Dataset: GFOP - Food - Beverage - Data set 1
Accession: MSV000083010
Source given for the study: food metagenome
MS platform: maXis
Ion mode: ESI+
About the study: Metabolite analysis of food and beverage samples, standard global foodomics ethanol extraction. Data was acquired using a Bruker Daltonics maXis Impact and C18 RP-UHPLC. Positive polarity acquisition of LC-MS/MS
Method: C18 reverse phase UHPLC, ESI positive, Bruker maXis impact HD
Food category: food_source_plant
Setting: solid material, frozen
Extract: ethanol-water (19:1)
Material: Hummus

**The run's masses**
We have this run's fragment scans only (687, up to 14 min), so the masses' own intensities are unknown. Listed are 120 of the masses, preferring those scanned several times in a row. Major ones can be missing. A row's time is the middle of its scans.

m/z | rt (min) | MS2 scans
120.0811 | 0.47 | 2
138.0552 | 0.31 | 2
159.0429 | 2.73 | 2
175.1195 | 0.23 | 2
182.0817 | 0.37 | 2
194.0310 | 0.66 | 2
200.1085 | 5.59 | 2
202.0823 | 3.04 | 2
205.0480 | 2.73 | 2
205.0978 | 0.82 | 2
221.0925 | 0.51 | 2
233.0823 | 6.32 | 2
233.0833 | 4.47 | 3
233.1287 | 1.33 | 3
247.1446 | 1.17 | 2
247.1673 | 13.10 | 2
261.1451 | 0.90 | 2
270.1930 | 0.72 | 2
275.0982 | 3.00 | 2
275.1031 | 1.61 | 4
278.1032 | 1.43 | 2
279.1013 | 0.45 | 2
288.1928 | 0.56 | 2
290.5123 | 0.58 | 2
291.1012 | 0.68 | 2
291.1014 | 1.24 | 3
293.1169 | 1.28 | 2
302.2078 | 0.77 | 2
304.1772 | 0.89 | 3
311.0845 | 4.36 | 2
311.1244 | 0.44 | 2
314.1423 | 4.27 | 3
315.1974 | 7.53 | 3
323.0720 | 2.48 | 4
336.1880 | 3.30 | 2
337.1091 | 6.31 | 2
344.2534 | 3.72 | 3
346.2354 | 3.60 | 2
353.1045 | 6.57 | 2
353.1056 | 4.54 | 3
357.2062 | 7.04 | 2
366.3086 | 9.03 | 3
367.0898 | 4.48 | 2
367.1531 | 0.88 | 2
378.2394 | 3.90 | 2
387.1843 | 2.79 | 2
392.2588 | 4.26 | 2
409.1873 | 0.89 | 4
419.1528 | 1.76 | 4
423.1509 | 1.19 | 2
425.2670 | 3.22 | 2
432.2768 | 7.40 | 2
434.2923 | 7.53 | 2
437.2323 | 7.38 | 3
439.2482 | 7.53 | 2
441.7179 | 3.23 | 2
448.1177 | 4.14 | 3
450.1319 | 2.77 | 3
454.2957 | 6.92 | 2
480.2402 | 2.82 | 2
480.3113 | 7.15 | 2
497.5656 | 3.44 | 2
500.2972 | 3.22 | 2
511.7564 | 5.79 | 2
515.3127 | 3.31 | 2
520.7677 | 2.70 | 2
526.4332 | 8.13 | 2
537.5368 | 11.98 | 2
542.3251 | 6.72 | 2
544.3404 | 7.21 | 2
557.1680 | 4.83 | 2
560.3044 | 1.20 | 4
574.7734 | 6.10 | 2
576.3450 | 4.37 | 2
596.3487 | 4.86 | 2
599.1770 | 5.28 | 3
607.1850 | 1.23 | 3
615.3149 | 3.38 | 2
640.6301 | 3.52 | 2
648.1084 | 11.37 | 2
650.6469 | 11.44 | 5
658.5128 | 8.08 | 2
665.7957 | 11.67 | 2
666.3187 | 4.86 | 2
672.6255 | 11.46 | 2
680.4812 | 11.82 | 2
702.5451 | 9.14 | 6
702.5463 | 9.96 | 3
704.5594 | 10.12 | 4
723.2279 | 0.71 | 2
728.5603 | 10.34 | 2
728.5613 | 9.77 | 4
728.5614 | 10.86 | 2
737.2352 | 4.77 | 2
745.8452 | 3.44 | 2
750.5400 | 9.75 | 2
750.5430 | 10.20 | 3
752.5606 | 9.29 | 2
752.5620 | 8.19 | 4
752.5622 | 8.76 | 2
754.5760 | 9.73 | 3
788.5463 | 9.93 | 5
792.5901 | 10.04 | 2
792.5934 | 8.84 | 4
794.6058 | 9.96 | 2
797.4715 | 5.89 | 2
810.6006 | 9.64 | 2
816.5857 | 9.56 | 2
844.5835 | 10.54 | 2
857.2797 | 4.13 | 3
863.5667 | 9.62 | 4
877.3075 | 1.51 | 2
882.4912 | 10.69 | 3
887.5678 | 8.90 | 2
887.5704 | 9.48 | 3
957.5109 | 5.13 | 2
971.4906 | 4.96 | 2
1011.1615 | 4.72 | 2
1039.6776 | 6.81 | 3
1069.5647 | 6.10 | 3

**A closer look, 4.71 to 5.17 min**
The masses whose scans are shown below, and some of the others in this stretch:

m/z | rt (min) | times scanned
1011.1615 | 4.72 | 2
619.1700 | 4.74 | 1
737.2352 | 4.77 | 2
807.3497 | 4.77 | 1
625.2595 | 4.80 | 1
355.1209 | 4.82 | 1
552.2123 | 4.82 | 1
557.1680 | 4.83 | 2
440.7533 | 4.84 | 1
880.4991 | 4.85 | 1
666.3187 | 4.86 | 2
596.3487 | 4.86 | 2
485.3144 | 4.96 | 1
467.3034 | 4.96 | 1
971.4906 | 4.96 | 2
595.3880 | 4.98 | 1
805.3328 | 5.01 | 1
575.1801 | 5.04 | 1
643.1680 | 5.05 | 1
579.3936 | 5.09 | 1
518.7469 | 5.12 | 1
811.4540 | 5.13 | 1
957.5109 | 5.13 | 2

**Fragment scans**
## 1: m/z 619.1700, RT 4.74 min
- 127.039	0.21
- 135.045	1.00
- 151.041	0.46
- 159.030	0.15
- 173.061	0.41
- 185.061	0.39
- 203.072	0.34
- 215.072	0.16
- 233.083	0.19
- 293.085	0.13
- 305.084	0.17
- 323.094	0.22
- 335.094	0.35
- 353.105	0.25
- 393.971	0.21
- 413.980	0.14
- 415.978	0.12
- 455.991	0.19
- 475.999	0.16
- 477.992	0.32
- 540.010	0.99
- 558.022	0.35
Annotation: Formula: undetermined. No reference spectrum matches.

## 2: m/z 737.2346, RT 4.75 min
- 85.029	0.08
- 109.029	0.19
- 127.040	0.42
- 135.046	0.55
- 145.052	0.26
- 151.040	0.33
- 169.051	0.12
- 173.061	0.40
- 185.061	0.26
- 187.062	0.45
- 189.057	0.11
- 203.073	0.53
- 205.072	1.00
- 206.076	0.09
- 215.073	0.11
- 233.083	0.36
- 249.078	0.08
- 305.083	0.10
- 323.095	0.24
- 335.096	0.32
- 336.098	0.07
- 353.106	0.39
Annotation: Likely formula C34H40O18 ([M+H]+, ion C34H41O18+). Estimated probability 0.96.
Fragment ions: m/z 85.029 C4H5O2+; m/z 109.029 C6H5O2+; m/z 127.040 C6H7O3+; m/z 135.046 C8H7O2+; m/z 151.040 C8H7O3+; m/z 169.051 C8H9O4+; m/z 173.061 C11H9O2+; m/z 185.061 C12H9O2+; m/z 187.062 C8H11O5+; m/z 203.073 C12H11O3+; m/z 205.072 C8H13O6+; m/z 233.083 C13H13O4+; m/z 249.078 C13H13O5+; m/z 305.083 C19H13O4+; m/z 323.095 C19H15O5+; m/z 335.096 C13H19O10+
Chance of each structure for C34H40O18 [M+H]+: 0.15 CC(=O)OCC1OC(Oc2cc3c(cc2C2OCC4C(c5ccc6c(c5)OCO6)OCC24)OCO3)C(OC2OC(CO)C(O)C(O)C2O)C(O)C1O (in silico); 0.85 something else

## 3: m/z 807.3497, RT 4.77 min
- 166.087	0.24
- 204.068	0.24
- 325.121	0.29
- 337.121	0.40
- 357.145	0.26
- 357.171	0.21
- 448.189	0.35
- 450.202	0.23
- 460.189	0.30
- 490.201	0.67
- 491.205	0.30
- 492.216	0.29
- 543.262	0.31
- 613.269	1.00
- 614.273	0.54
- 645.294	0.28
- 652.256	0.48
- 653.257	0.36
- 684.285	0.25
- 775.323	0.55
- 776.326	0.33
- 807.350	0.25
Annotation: Tentatively C=CC1=C(C)C(Cc2[nH]c(C3c4[nH]c(Cc5[nH]c(C=O)c(C)c5CCOC5OC(CO)C(O)C(O)C5O)c(C)c4C(=O)C3C(=O)OC)c(CCC(=O)O)c2C)NC1=O or a related isomer (C41H50N4O13, [M+H]+). Estimated probability 0.59. Likely class: Tetrapyrroles and derivatives.
Fragment ions: m/z 166.087 C9H12NO2+; m/z 204.068 C11H10NO3+; m/z 357.145 C19H21N2O5+; m/z 450.202 C25H28N3O5+; m/z 645.294 C35H41N4O8+; m/z 653.257 C35H41O12+; m/z 684.285 C39H42NO10+; m/z 775.323 C40H47N4O12+ loss of CH4O; m/z 807.350 C41H51N4O13+ precursor

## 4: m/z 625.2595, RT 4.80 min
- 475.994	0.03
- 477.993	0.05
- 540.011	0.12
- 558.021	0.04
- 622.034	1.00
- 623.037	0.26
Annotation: Ion formula probably C36H37N2O8+. Much of the strong signal is not assigned to this ion.

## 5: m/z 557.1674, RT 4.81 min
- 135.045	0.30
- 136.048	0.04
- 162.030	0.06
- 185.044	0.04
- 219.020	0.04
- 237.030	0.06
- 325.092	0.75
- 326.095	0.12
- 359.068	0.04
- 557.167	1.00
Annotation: Tentatively COc1cc(OC2OCC3C(c4ccc5c(c4)OCO5)OCC23)ccc1OC1OC(CO)C(O)C(O)C1O or a related isomer (C26H30O12, [M+Na]+). Estimated probability 0.67.
Fragment ions: m/z 135.045 C8H7O2+; m/z 557.167 C26H30NaO12+ precursor

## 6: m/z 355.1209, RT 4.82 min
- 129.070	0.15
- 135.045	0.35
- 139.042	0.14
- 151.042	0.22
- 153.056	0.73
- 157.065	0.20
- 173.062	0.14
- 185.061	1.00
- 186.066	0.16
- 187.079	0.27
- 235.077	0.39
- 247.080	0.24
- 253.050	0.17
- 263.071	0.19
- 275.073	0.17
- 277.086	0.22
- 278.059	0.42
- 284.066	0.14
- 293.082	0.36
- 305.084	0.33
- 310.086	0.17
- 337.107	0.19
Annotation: Ion formula C20H19O6+; adduct and structure open. Estimated probability 0.99.
Fragment ions: m/z 129.070 C10H9+; m/z 135.045 C8H7O2+; m/z 153.056 C8H9O3+; m/z 157.065 C11H9O+; m/z 185.061 C12H9O2+; m/z 235.077 C16H11O2+; m/z 253.050 C15H9O4+; m/z 263.071 C17H11O3+ loss of C3H8O3; m/z 275.073 C18H11O3+; m/z 277.086 C18H13O3+ loss of C2H6O3; m/z 293.082 C18H13O4+ loss of C2H6O2; m/z 305.084 C19H13O4+; m/z 337.107 C20H17O5+ loss of H2O

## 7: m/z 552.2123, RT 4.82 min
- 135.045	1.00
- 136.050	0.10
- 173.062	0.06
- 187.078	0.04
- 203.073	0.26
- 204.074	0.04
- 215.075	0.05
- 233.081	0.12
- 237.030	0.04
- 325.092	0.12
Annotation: Appears at about the same time as scan 5, and together they fit one molecule, C26H30O12, as [M+Na]+ there and [M+NH4]+ here. Tentatively COc1cc(OC2OCC3C(c4ccc5c(c4)OCO5)OCC23)ccc1OC1OC(CO)C(O)C(O)C1O or a related isomer (C26H30O12, [M+NH4]+). Estimated probability 0.54.
Fragment ions: m/z 135.045 C8H7O2+; m/z 203.073 C12H11O3+; m/z 215.075 C6H15O8+; m/z 233.081 C13H13O4+; m/z 325.092 C15H17O8+

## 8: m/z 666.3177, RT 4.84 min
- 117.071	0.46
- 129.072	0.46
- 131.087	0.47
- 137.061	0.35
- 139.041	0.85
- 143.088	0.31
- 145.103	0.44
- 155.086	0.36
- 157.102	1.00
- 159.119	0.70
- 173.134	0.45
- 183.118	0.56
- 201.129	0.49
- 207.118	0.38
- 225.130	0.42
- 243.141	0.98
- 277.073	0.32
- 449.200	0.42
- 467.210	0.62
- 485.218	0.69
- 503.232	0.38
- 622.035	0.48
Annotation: C33H47NO13, [M+H]+: Natamycin or an isomer (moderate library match). CC1CC=CC=CC=CC=CC(OC2OC(C)C(O)C(N)C2O)CC2OC(O)(CC(O)CC3OC3C=CC(=O)O1)CC(O)C2C(=O)O. Belongs to Organic oxygen compounds / Organooxygen compounds.
Fragment ions: m/z 117.071 C9H9+; m/z 131.087 C10H11+; m/z 137.061 C8H9O2+; m/z 139.041 C7H7O3+; m/z 145.103 C11H13+; m/z 155.086 C12H11+; m/z 157.102 C12H13+; m/z 173.134 C13H17+; m/z 183.118 C14H15+; m/z 201.129 C14H17O+; m/z 207.118 C16H15+; m/z 225.130 C16H17O+; m/z 243.141 C16H19O2+; m/z 277.073 C14H13O6+; m/z 449.200 C20H33O11+; m/z 467.210 C20H35O12+; m/z 485.218 C27H33O8+

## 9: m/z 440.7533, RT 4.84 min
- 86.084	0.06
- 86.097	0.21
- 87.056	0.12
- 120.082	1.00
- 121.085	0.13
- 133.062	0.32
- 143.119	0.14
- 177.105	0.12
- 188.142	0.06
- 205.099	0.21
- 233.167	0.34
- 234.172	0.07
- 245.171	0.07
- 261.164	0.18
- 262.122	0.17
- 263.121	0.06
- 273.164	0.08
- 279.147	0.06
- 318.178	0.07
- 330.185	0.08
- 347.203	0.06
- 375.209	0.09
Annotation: Fragments with one fitting formula: 120.082 C8H10N+, 87.056 C3H7N2O+, 86.097 C5H12N+. Often a marker: 120.082 (phenylalanine immonium), 86.097 (leucine or isoleucine immonium); isomers are possible. Formula: undetermined. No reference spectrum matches.

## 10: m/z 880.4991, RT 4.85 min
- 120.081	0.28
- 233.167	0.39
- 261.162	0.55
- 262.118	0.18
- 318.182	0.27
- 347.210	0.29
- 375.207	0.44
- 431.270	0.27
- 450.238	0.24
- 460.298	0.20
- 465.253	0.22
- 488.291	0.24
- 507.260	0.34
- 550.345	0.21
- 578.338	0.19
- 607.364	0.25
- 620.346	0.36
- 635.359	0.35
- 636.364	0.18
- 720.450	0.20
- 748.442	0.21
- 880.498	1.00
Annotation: Ion formula probably C49H66N7O8+. Estimated probability 0.54.
Fragment ions: m/z 120.081 C8H10N+; m/z 233.167 C14H21N2O+; m/z 318.182 C17H24N3O3+; m/z 880.498 C49H66N7O8+ precursor
Chance of each structure for C49H65N7O8 [M+H]+: 0.23 CCC(C)C(NC(=O)C(Cc1ccccc1)NC(=O)C(CC(C)C)NC(=O)C(Cc1ccccc1)NC(C)=O)C(=O)NC(C(=O)NC(Cc1c[nH]c2ccccc12)C(=O)O)C(C)CC; 0.77 something else

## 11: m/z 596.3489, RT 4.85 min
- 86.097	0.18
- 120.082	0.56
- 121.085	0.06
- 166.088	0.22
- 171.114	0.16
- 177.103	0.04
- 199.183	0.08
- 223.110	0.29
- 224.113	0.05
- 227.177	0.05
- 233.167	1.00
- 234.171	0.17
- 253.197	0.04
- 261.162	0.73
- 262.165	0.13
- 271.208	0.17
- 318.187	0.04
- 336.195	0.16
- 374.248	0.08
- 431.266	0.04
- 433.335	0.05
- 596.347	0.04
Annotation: Fragments with one fitting formula: 120.082 C8H10N+, 86.097 C5H12N+. Often a marker: 120.082 (phenylalanine immonium), 86.097 (leucine or isoleucine immonium); isomers are possible. Formula: undetermined. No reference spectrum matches.

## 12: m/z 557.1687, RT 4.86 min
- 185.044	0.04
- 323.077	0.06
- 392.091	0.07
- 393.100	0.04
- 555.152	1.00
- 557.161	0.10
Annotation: Ion formula C26H30NaO12+; adduct and structure open. A better scan would help confirm this.

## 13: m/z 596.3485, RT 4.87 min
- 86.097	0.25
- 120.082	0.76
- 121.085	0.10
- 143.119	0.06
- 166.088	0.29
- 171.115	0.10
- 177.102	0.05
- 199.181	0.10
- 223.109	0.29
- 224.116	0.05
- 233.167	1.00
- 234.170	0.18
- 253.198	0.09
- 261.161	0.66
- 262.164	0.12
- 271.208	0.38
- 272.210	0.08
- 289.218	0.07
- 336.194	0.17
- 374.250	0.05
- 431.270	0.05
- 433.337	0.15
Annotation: Fragments with one fitting formula: 143.119 C7H15N2O+, 120.082 C8H10N+, 86.097 C5H12N+. Often a marker: 120.082 (phenylalanine immonium), 86.097 (leucine or isoleucine immonium); isomers are possible. Formula: undetermined. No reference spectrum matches.

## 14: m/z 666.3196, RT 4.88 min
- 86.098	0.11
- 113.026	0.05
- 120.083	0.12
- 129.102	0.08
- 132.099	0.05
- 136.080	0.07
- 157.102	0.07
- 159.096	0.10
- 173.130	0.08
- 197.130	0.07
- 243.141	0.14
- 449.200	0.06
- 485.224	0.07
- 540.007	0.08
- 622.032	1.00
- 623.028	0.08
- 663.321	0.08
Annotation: Ion formula C33H48NO13+; adduct and structure open. A better scan would help confirm this. Much of the strong signal is not assigned to this ion.

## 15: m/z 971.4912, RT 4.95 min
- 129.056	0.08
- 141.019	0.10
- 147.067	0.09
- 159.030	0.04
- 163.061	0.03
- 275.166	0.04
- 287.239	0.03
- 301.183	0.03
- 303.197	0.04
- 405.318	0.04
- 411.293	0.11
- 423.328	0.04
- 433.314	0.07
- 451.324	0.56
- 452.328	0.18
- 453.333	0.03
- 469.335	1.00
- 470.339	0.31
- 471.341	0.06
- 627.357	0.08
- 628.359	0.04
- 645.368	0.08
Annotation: Tentatively CC1OC(OC2C(OC3C(OC4CCC5(C)C(CCC6(C)C5CC=C5C7CC(C)(C(=O)O)CC(=O)C7(C)CCC56C)C4(C)CO)OC(C(=O)O)C(O)C3O)OC(CO)C(O)C2O)C(O)C(O)C1O or a related isomer (C48H74O20, [M+H]+). Estimated probability 0.51. Likely class: Prenol lipids.
Fragment ions: m/z 129.056 C6H9O3+; m/z 141.019 C6H5O4+; m/z 147.067 C6H11O4+; m/z 159.030 C6H7O5+; m/z 275.166 C17H23O3+; m/z 405.318 C29H41O+; m/z 423.328 C29H43O2+

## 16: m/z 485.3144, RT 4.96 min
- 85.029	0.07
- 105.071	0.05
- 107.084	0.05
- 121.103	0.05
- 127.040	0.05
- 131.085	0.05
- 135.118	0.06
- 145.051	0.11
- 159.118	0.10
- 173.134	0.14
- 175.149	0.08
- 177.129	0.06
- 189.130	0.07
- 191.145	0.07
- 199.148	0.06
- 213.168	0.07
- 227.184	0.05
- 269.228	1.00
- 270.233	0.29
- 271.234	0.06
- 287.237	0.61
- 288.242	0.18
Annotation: Likely formula C26H44O8 ([M+H]+, ion C26H45O8+).

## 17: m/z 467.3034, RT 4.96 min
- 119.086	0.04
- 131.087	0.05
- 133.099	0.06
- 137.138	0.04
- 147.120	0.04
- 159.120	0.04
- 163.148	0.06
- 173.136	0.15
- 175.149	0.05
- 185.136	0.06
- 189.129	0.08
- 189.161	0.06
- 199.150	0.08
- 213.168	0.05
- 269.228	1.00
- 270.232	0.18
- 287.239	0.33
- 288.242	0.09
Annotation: Elutes with scan 16, and the two masses fit one molecule, C26H44O8, as [M+H]+ there and [M+H-H2O]+ here. That would make the ion C26H43O7+.
Fragment ions: m/z 131.087 C10H11+; m/z 163.148 C12H19+; m/z 175.149 C13H19+; m/z 189.129 C13H17O+; m/z 199.150 C15H19+; m/z 269.228 C20H29+; m/z 287.239 C20H31O+

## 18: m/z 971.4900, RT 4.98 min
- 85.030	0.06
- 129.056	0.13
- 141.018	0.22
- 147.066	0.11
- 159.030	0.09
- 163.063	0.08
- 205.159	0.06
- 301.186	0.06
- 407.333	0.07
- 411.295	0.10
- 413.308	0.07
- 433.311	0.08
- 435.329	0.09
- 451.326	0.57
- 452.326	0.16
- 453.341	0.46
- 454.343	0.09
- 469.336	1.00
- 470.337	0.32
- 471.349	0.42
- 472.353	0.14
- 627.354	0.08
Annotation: Tentatively CC1OC(OC2C(OC3C(OC4CCC5(C)C(CCC6(C)C5CC=C5C7CC(C)(C(=O)O)CC(=O)C7(C)CCC56C)C4(C)CO)OC(C(=O)O)C(O)C3O)OC(CO)C(O)C2O)C(O)C(O)C1O or a related isomer (C48H74O20, [M+H]+). Estimated probability 0.51.
Fragment ions: m/z 85.030 C4H5O2+; m/z 129.056 C6H9O3+; m/z 141.018 C6H5O4+; m/z 147.066 C6H11O4+; m/z 159.030 C6H7O5+; m/z 205.159 C14H21O+; m/z 407.333 C29H43O+; m/z 411.295 C20H43O8+; m/z 413.308 C27H41O3+; m/z 433.311 C30H41O2+; m/z 471.349 C30H47O4+; m/z 627.354 C36H51O9+

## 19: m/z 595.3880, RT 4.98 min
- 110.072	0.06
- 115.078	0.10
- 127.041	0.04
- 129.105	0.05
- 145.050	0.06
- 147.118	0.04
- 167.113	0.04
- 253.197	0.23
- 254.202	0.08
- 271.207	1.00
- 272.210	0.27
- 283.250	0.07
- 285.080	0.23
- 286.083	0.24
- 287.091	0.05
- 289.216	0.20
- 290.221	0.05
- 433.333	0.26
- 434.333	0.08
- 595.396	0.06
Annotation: Likely formula C33H54O9 ([M+H]+, ion C33H55O9+). Estimated probability 0.86.
Fragment ions: m/z 145.050 C6H9O4+; m/z 253.197 C19H25+; m/z 271.207 C19H27O+; m/z 287.091 C16H15O5+; m/z 289.216 C19H29O2+; m/z 433.333 C27H45O4+

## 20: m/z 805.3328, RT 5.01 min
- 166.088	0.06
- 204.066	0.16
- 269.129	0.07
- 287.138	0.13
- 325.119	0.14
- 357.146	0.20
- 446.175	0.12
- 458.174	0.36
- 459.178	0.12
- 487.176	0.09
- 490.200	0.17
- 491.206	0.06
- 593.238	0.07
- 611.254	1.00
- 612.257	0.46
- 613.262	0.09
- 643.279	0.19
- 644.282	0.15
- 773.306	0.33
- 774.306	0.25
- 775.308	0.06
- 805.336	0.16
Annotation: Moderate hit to Ep-PxB-5, C=CC1=C(C)C(=Cc2[nH]c(C3c4[nH]c(Cc5[nH]c(C=O)c(C)c5CCOC5OC(CO)C(O)C(O)C5O)c(C)c4C(=O)C3C(=O)OC)c(CCC(=O)O)c2C)NC1=O; C41H48N4O13 as [M+H]+. The formula is firmer than the structure.
Fragment ions: m/z 166.088 C9H12NO2+; m/z 204.066 C11H10NO3+; m/z 269.129 C16H17N2O2+; m/z 325.119 C18H17N2O4+; m/z 357.146 C19H21N2O5+; m/z 643.279 C35H39N4O8+; m/z 773.306 C40H45N4O12+ loss of CH4O; m/z 805.336 C41H49N4O13+ precursor

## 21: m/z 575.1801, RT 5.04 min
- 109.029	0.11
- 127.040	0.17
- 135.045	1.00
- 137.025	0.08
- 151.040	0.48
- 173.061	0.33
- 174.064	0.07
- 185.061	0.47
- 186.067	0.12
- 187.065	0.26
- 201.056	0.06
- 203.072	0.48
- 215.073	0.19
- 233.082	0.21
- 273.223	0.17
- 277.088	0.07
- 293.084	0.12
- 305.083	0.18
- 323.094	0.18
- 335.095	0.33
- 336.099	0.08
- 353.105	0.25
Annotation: Likely formula C28H30O13 ([M+H]+, ion C28H31O13+). Estimated probability 0.91. Likely class: Lignan glycosides.
Fragment ions: m/z 109.029 C6H5O2+; m/z 127.040 C6H7O3+; m/z 135.045 C8H7O2+; m/z 137.025 C7H5O3+; m/z 151.040 C8H7O3+; m/z 173.061 C11H9O2+; m/z 185.061 C12H9O2+; m/z 201.056 C12H9O3+; m/z 203.072 C12H11O3+; m/z 215.073 C13H11O3+; m/z 233.082 C13H13O4+; m/z 277.088 C18H13O3+; m/z 293.084 C18H13O4+; m/z 305.083 C19H13O4+; m/z 323.094 C19H15O5+; m/z 335.095 C20H15O5+; m/z 353.105 C20H17O6+
Chance of each structure for C28H30O13 [M+H]+: 0.19 CC(=O)OCC1OC(Oc2cc3c(cc2C2OCC4C(c5ccc6c(c5)OCO6)OCC24)OCO3)C(O)C(O)C1O (in silico); 0.81 something else

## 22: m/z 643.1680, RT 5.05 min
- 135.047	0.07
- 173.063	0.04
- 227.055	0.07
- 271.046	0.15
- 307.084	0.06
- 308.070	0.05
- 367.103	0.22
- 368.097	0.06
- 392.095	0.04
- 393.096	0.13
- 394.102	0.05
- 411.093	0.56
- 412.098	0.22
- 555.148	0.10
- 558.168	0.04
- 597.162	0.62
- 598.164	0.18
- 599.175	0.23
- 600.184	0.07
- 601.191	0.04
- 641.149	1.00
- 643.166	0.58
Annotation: Losses from the precursor: CO2 to 599.175, CH2O2 to 597.162. Tentative formulas, best first: C31H31O15+ 0.66. Top candidate: [M+H]+ of C31H30O15. Under C31H31O15+: assigned ions: 599.175 C30H31O13+, 597.162 C30H29O13+, 555.148 C28H27O12+, 411.093 C18H19O11+, 393.096 C22H17O7+, 367.103 C17H19O9+, 307.084 C15H15O7+, 271.046 C11H11O8+, 227.055 C10H11O6+. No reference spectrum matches.

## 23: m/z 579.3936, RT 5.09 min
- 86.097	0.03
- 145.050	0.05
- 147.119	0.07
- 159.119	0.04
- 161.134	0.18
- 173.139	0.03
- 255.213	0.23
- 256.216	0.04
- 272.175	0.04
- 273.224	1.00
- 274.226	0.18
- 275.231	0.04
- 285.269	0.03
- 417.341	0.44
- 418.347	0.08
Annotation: Likely Timosaponin a1, CC1CCC2(OC1)OC1CC3C4CCC5CC(OC6OC(CO)C(O)C(O)C6O)CCC5(C)C4CCC3(C)C1C2C or a close isomer (C33H54O8, [M+H]+). Estimated probability 0.71.
Fragment ions: m/z 145.050 C6H9O4+; m/z 161.134 C12H17+; m/z 255.213 C19H27+; m/z 273.224 C19H29O+; m/z 417.341 C27H45O3+
Chance of each structure: 0.20 Timosaponin a1, CC1CCC2(OC1)OC1CC3C4CCC5CC(OC6OC(CO)C(O)C(O)C6O)CCC5(C)C4CCC3(C)C1C2C as [M+H]+; 0.07 Asparagoside B, CC(CCC1(O)OC2CC3C4CCC5CC(O)CCC5(C)C4CCC3(C)C2C1C)COC1OC(CO)C(O)C(O)C1O as [M+H-H2O]+; 0.73 something else

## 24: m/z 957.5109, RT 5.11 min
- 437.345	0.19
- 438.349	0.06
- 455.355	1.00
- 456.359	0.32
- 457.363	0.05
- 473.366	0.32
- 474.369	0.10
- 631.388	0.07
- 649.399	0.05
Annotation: Likely formula C48H76O19 ([M+H]+, ion C48H77O19+). Estimated probability 0.98.
Fragment ions: m/z 455.355 C30H47O3+; m/z 473.366 C30H49O4+

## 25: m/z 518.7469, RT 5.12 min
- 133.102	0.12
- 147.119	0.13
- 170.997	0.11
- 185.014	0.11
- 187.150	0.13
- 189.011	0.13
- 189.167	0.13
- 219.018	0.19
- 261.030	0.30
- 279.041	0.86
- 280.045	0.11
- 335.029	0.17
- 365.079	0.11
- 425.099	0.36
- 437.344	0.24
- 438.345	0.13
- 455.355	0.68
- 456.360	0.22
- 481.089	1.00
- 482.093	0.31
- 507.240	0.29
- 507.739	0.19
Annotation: Fragments with one fitting formula: 133.102 C10H13+. Formula: undetermined. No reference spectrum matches.

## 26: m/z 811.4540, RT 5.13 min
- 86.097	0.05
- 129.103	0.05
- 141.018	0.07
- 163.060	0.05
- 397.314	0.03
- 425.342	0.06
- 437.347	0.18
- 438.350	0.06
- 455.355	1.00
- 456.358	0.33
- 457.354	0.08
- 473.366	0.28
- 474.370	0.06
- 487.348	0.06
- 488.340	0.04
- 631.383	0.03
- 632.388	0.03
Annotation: Likely formula C42H66O15 ([M+H]+, ion C42H67O15+). Estimated probability 0.88.
Fragment ions: m/z 141.018 C6H5O4+; m/z 163.060 C6H11O5+; m/z 425.342 C29H45O2+; m/z 437.347 C23H49O7+; m/z 455.355 C30H47O3+; m/z 457.354 C26H49O6+; m/z 473.366 C30H49O4+

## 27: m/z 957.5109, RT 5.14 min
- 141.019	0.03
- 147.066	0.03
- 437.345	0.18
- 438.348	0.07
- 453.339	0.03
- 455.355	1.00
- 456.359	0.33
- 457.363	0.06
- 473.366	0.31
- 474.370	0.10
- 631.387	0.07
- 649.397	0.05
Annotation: Likely formula C48H76O19 ([M+H]+, ion C48H77O19+). Estimated probability 0.98.
Fragment ions: m/z 455.355 C30H47O3+; m/z 473.366 C30H49O4+

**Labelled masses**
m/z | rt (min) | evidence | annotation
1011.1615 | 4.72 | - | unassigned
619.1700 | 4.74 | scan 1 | unassigned
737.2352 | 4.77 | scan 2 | probably C34H40O18 [M+H]+
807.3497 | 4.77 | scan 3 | tentatively C=CC1=C(C)C(Cc2[nH]c(C3c4[nH]c(Cc5[nH]c(C=O)c(C)c5CCOC5OC(CO)C(O)C(O)C5O)c(C)c4C(=O)C3C(=O)OC)c(CCC(=O)O)c2C)NC1=O or an isomer, C41H50N4O13 [M+H]+
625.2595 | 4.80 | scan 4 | tentatively C36H37N2O8+ (the spectrum may be mixed)
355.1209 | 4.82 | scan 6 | C20H19O6+
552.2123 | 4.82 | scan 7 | tentatively COc1cc(OC2OCC3C(c4ccc5c(c4)OCO5)OCC23)ccc1OC1OC(CO)C(O)C(O)C1O or an isomer, C26H30O12 [M+NH4]+
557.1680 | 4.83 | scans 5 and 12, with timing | probably [M+Na]+ of the molecule that gives 552.2123 (C26H30O12)
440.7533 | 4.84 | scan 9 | unassigned
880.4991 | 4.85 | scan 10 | tentatively C49H66N7O8+
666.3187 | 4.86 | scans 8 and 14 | tentatively Natamycin or an isomer, C33H47NO13 [M+H]+
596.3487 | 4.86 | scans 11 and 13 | unassigned
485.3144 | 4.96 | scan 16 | probably C26H44O8 [M+H]+
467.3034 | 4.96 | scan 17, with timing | probably [M+H-H2O]+ of the molecule that gives 485.3144 (C26H44O8)
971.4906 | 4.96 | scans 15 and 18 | tentatively CC1OC(OC2C(OC3C(OC4CCC5(C)C(CCC6(C)C5CC=C5C7CC(C)(C(=O)O)CC(=O)C7(C)CCC56C)C4(C)CO)OC(C(=O)O)C(O)C3O)OC(CO)C(O)C2O)C(O)C(O)C1O or an isomer, C48H74O20 [M+H]+
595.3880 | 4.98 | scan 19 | probably C33H54O9 [M+H]+
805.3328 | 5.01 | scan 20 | tentatively Ep-PxB-5 or an isomer, C41H48N4O13 [M+H]+
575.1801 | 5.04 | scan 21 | probably C28H30O13 [M+H]+
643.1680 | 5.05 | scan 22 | unassigned
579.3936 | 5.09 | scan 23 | likely Timosaponin a1 or an isomer, C33H54O8 [M+H]+
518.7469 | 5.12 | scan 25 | unassigned
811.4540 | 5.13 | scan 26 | probably C42H66O15 [M+H]+
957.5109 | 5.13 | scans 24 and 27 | probably C48H76O19 [M+H]+

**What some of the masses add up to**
- At 4.82 min, 2 masses probably come from one molecule, tentatively COc1cc(OC2OCC3C(c4ccc5c(c4)OCO5)OCC23)ccc1OC1OC(CO)C(O)C(O)C1O or an isomer (C26H30O12): 552.2123 [M+NH4]+ and 557.1680 [M+Na]+.
- At 4.96 min, 2 masses probably come from one molecule, C26H44O8: 485.3144 [M+H]+ and 467.3034 [M+H-H2O]+.